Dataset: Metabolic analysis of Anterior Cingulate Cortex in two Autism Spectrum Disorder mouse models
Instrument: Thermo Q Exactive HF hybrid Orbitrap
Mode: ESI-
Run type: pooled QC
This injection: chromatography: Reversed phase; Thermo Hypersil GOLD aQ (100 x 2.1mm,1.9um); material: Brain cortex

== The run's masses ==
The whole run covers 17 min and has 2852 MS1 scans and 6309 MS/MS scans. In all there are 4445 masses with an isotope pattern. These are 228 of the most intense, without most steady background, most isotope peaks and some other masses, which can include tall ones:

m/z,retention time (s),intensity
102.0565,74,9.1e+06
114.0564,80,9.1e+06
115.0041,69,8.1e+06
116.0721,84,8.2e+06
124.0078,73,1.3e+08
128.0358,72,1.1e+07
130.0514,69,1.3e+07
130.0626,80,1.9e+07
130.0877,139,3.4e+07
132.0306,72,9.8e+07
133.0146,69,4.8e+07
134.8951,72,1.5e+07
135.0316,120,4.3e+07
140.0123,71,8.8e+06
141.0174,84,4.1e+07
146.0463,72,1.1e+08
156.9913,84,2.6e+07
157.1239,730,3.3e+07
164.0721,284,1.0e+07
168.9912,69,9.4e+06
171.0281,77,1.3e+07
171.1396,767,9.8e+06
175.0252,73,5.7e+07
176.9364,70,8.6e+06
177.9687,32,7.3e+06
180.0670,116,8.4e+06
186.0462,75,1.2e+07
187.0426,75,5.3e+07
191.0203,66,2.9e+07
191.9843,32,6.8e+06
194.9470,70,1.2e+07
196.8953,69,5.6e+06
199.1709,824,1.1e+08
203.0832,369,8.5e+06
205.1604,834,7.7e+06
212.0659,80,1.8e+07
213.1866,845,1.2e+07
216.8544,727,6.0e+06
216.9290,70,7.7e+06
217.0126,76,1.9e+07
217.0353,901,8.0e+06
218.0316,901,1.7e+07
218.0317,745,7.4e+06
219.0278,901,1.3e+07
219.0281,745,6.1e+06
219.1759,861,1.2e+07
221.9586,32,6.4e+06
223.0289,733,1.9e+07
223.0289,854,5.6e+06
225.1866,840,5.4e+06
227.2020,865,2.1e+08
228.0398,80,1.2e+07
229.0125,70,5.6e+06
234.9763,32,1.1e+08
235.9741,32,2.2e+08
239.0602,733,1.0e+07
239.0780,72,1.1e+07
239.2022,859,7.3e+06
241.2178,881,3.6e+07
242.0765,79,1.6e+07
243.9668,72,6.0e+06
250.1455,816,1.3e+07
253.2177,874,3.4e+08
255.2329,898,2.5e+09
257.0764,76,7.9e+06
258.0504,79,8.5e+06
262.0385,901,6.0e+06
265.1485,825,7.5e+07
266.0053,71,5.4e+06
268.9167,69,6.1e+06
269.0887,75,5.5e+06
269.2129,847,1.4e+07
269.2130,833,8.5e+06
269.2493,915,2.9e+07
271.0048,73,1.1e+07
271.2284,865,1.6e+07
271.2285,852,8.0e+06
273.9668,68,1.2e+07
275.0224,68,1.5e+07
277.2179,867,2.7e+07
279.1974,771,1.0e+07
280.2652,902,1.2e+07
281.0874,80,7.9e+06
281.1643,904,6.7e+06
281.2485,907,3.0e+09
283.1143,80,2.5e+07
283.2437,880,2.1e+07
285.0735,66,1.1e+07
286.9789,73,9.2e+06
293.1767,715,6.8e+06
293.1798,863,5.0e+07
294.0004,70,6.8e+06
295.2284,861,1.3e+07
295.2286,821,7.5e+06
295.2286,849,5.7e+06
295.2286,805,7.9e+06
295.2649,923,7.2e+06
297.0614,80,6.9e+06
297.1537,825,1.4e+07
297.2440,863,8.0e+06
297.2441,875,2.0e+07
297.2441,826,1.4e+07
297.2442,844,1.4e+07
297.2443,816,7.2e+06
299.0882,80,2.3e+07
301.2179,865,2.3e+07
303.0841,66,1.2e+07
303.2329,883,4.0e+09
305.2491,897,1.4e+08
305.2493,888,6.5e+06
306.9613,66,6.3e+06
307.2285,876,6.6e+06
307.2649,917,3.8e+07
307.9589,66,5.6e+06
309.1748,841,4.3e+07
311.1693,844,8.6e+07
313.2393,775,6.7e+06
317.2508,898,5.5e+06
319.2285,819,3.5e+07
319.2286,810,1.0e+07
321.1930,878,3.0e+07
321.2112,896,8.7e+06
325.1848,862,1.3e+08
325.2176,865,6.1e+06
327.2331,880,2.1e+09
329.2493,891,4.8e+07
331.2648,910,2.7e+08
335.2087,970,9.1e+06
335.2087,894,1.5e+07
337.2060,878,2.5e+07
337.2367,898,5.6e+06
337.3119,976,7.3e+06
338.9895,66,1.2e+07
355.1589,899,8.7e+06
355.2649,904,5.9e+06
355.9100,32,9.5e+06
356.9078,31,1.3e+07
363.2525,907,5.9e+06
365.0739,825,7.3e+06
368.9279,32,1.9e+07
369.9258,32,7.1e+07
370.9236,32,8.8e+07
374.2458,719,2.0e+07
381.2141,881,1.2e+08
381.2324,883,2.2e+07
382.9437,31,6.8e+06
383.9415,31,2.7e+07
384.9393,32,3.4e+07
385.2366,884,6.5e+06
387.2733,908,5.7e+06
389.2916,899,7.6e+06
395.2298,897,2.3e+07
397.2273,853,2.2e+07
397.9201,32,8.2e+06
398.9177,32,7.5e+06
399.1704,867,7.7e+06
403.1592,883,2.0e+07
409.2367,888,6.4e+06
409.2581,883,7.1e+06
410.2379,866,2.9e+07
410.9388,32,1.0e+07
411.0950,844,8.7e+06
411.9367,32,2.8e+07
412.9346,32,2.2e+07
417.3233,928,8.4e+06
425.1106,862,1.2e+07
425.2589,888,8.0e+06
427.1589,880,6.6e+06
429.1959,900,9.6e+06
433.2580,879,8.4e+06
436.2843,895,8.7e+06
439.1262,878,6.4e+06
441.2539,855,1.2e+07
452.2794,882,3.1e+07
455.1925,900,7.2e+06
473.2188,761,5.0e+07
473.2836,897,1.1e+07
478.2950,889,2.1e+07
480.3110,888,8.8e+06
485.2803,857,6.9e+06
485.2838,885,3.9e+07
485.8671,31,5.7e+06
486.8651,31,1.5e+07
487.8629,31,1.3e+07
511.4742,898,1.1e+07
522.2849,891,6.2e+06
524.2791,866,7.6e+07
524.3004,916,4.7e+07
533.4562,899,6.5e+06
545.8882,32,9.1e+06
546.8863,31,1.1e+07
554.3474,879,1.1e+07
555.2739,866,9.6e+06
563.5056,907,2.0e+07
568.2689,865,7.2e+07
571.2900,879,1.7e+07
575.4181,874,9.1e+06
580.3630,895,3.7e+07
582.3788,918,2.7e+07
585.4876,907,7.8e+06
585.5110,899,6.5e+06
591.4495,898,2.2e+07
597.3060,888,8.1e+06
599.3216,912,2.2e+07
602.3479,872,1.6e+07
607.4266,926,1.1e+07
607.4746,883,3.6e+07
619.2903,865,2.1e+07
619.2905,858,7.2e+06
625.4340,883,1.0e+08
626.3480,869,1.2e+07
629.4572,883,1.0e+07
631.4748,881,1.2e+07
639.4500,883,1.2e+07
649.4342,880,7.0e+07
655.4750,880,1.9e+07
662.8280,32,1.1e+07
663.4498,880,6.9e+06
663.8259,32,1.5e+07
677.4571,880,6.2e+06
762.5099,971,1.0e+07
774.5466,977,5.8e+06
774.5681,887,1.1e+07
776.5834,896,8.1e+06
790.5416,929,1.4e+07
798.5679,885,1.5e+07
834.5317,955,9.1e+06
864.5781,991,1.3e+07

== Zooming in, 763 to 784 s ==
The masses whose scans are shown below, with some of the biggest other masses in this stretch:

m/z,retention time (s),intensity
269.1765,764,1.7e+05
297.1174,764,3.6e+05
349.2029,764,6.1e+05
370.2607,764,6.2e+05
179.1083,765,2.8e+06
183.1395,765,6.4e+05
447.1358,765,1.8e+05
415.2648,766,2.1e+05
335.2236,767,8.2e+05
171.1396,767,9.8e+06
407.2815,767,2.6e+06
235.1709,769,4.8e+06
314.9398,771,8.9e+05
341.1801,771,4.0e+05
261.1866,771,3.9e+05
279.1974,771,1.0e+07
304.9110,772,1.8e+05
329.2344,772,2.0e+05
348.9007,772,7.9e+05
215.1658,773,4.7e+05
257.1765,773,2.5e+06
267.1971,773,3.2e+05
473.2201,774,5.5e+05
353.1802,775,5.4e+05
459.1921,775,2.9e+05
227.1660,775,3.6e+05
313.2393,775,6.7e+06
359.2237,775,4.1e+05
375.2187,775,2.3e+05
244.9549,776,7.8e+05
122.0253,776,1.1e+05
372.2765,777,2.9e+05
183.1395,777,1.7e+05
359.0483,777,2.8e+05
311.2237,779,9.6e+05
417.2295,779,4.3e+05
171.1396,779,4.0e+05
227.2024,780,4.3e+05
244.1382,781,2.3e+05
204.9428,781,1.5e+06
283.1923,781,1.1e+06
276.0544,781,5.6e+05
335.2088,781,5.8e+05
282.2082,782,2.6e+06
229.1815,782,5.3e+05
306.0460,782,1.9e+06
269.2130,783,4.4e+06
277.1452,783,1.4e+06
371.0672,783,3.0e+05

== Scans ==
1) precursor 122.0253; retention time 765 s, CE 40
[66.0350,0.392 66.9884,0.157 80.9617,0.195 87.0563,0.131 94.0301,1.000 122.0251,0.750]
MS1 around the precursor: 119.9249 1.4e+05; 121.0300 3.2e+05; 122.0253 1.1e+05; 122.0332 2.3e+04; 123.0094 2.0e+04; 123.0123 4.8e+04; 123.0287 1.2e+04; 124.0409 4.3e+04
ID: Losses from the precursor: CO to 94.0301. Ranked ion formulas (unconfirmed): C6H4NO2- 0.61. The first would be C6H5NO2 as [M-H]-. If C6H4NO2-: assigned ions: 94.0301 C5H4NO-, 66.0350 C4H4N-. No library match.

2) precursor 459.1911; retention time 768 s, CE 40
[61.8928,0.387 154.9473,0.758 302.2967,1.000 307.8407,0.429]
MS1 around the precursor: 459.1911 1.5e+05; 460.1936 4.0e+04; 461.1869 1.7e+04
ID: Best ion formula, uncertain: C23H23N8O3-. Much of the strong signal is not assigned to this ion.

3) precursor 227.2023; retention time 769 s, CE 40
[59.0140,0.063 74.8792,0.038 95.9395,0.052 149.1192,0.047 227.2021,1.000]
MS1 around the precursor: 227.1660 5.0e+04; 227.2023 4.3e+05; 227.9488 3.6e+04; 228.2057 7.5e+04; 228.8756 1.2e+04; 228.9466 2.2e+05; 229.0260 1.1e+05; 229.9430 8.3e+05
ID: Ion C14H27O2-, likely [M-H]- of C14H28O2; structure open.

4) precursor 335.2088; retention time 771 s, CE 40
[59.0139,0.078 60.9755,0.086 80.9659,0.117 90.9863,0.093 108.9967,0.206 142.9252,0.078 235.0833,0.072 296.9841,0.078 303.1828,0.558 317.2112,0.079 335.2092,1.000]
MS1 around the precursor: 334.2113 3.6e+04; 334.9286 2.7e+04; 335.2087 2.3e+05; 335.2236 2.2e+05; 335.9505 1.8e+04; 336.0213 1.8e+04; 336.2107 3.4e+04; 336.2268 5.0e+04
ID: Best ion formula, uncertain: C16H31O7-. This ion alone may not settle the call. The spectrum may be mixed.

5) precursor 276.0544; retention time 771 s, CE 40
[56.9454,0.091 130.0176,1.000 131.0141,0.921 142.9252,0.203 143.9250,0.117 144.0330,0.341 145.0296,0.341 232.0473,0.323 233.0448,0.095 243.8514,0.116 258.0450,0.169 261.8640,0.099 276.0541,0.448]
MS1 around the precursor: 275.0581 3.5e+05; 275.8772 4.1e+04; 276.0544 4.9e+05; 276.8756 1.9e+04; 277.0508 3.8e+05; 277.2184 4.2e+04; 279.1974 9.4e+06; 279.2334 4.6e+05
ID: Ranked ion formulas (unconfirmed): C13H11ClN3O2- 0.42. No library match.

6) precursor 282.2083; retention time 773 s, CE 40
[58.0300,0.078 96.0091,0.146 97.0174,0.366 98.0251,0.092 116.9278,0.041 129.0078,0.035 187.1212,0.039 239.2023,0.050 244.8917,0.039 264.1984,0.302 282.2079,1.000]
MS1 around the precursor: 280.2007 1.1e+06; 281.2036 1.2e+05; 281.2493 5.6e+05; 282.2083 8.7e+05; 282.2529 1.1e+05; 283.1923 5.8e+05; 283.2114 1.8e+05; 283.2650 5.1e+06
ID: A weak lead: FA 16:2;O2 amide, C16H29NO3, [M-H]-.
Assigned peaks:
- 58.0300 = C2H4NO-
- 96.0091 = C4H2NO2- (C12H26O lost)
- 97.0174 = C4H3NO2-•
- 98.0251 = C4H4NO2- (C12H24O lost)
- 239.2023 = C15H27O2- (HNCO lost)
- 264.1984 = C16H26NO2- (H2O lost)
- 282.2079 = precursor

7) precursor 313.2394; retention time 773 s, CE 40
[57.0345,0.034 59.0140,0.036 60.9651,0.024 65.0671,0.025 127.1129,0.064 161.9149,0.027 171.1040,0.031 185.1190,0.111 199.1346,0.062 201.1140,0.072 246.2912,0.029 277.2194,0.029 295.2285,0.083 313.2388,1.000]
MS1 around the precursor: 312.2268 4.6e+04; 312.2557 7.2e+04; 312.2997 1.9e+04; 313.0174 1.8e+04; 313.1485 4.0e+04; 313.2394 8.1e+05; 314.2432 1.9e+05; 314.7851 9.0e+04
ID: Ion C18H33O4-, likely [M-H]- of C18H34O4; structure open.
Assigned peaks:
- 57.0345 = C3H5O-
- 59.0140 = C2H3O2-
- 127.1129 = C8H15O- (C10H18O3 lost)
- 171.1040 = C9H15O3- (C9H18O lost)
- 185.1190 = C10H17O3- (C8H16O lost)
- 199.1346 = C11H19O3- (C7H14O lost)
- 201.1140 = C10H17O4- (C8H16 lost)
- 295.2285 = C18H31O3- (H2O lost)
- 313.2388 = precursor

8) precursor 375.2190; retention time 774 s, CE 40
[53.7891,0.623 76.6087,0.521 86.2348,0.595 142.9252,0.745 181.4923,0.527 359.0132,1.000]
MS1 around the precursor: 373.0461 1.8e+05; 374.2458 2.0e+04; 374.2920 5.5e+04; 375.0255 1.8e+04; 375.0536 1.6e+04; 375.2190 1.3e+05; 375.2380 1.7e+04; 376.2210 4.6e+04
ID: Best ion formula, uncertain: C22H31O5-. A better scan would help confirm this. Much of the strong signal is not assigned to this ion.

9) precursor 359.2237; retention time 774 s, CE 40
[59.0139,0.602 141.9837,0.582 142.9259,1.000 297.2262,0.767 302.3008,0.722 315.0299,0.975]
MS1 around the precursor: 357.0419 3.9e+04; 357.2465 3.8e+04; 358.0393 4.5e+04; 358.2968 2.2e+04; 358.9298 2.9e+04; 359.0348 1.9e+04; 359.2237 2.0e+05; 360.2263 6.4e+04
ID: Best ion formula, uncertain: C22H31O4-. Much of the strong signal is not assigned to this ion.

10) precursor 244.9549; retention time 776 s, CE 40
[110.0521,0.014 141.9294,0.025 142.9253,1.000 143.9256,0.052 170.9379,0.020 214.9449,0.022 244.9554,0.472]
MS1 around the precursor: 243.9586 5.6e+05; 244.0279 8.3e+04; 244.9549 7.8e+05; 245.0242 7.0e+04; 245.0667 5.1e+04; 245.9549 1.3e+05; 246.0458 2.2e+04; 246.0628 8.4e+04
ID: C5H5BrF3N2O- fits the precursor's mass; [M-H]- of C5H6BrF3N2O. Structure not assigned.
Assigned peaks:
- 142.9253 = C3BrN2-
- 244.9554 = precursor

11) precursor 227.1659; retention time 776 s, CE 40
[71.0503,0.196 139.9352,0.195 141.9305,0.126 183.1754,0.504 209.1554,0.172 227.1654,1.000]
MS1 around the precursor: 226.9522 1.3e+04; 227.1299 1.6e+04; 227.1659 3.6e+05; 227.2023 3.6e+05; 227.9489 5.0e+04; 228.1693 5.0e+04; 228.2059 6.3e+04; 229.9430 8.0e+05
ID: Ion formula C13H23O3-; adduct and structure open.
Assigned peaks:
- 71.0503 = C4H7O- (C9H16O2 lost)
- 183.1754 = C12H23O- (CO2 lost)
- 209.1554 = C13H21O2- (H2O lost)
- 227.1654 = precursor
Possible structures for C13H24O3 [M-H]- (probability):
- 24% 12-keto tridecanoic acid, CC(=O)CCCCCCCCCCC(=O)O
- 11% 11-oxotridecanoic acid, CCC(=O)CCCCCCCCCC(=O)O
- 9% Tridecanoic acid, 13-oxo-, O=CCCCCCCCCCCCC(=O)O
- 8% 4-oxotridecanoic acid, CCCCCCCCCC(=O)CCC(=O)O
- 48% not listed

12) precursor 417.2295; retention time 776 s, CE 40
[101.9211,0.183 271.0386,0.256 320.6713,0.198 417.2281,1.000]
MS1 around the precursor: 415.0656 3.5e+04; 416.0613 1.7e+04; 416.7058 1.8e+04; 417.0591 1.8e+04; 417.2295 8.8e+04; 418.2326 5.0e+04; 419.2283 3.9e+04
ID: Best ion formula, uncertain: C24H33O6-.

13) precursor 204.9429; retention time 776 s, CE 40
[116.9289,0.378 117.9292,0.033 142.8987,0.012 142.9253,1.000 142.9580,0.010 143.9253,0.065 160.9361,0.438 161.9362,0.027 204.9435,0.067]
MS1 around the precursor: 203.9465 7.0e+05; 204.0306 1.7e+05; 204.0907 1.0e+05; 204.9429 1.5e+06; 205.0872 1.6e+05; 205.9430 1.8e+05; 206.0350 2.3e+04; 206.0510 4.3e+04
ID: Reads as inorganic or metal-containing ion.

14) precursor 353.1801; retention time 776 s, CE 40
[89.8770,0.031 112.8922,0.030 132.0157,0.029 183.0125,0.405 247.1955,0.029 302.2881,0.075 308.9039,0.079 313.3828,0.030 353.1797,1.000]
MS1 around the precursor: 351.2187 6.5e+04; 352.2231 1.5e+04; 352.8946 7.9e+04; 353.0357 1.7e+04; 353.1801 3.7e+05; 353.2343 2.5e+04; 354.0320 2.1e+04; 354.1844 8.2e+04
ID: Ranked ion formulas (unconfirmed): C19H29O4S- 0.12. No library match.

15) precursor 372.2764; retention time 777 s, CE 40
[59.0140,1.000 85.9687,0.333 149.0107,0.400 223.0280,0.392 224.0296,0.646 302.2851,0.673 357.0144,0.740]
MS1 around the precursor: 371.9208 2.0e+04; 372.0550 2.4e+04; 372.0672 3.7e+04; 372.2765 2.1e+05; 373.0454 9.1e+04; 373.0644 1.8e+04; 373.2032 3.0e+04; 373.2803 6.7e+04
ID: Best ion formula, uncertain: C20H38NO5-. Much of the strong signal is not assigned to this ion.

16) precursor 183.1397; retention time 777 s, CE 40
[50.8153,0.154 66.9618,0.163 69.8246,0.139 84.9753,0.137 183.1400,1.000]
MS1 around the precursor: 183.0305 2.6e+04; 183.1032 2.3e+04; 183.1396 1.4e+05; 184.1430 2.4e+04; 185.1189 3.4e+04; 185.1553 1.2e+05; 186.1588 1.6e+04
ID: Best ion formula, uncertain: C11H19O2-. A better scan would help confirm this.

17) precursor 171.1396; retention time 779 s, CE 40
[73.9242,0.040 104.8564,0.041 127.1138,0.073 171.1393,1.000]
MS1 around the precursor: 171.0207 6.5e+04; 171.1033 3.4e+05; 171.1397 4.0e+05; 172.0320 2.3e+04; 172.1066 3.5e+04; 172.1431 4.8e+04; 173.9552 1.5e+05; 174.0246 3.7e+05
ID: Ion C10H19O2-, likely [M-H]- of C10H20O2; structure open. The spectrum may be mixed.

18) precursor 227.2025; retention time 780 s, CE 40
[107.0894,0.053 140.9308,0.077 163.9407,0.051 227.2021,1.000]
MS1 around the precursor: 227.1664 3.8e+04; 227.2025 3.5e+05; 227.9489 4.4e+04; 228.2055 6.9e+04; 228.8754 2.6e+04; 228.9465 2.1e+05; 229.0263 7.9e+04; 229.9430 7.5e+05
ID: Best ion formula, uncertain: C14H27O2-.

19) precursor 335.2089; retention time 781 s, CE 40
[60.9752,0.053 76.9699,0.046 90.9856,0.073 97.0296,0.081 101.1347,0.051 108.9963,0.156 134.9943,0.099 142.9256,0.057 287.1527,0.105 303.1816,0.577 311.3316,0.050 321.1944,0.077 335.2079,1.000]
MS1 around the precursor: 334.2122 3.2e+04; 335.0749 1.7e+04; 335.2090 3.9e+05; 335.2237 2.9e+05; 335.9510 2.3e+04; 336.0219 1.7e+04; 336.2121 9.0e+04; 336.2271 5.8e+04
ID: Losses from the precursor: CH4O to 303.1816. Ranked ion formulas (unconfirmed): C16H31O7- 0.45. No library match.

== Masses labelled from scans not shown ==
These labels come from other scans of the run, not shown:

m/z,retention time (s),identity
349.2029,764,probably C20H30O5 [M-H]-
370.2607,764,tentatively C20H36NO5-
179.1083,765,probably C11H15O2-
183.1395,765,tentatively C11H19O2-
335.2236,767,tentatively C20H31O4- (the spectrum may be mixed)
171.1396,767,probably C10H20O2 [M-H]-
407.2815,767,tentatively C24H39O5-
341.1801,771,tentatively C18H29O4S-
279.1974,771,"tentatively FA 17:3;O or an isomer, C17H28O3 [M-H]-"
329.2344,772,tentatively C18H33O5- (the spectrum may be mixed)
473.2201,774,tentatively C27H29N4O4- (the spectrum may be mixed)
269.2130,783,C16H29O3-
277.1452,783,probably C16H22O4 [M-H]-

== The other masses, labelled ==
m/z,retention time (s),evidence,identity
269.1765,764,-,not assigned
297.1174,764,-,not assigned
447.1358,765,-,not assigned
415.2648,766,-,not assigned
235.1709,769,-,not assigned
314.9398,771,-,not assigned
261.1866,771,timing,probably [M-H-H2O]- of the molecule that gives 279.1974 (tentatively FA 17:3;O or an isomer)
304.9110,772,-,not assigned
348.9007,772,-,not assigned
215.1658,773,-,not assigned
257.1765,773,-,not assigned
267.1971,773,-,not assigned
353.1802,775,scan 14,not assigned
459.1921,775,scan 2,tentatively C23H23N8O3- (the spectrum may be mixed)
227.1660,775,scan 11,C13H23O3-
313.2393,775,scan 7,probably C18H34O4 [M-H]-
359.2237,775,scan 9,tentatively C22H31O4- (the spectrum may be mixed)
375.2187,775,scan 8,tentatively C22H31O5- (the spectrum may be mixed)
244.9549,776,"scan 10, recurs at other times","probably C5H6BrF3N2O [M-H]- (perhaps background, or a peak's tail)"
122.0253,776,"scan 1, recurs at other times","not assigned (perhaps background, or a peak's tail)"
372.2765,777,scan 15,tentatively C20H38NO5- (the spectrum may be mixed)
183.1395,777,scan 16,tentatively C11H19O2-
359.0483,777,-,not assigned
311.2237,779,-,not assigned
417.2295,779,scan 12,tentatively C24H33O6-
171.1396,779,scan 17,probably C10H20O2 [M-H]- (the spectrum may be mixed)
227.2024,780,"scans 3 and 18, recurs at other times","probably C14H28O2 [M-H]- (perhaps background, or a peak's tail)"
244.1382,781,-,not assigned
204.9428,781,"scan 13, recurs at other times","probably an inorganic or metal-containing ion (perhaps background, or a peak's tail)"
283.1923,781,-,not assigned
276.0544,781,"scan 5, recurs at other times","not assigned (perhaps background, or a peak's tail)"
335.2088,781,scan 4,tentatively C16H31O7- (the spectrum may be mixed)
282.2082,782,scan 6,"tentatively FA 16:2;O2 amide, C16H29NO3 [M-H]-"
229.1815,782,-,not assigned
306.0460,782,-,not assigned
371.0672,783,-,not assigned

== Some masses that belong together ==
- At 771 s, 2 masses probably come from one molecule, tentatively FA 17:3;O or an isomer (C17H28O3): 279.1974 [M-H]- and 261.1866 [M-H-H2O]-.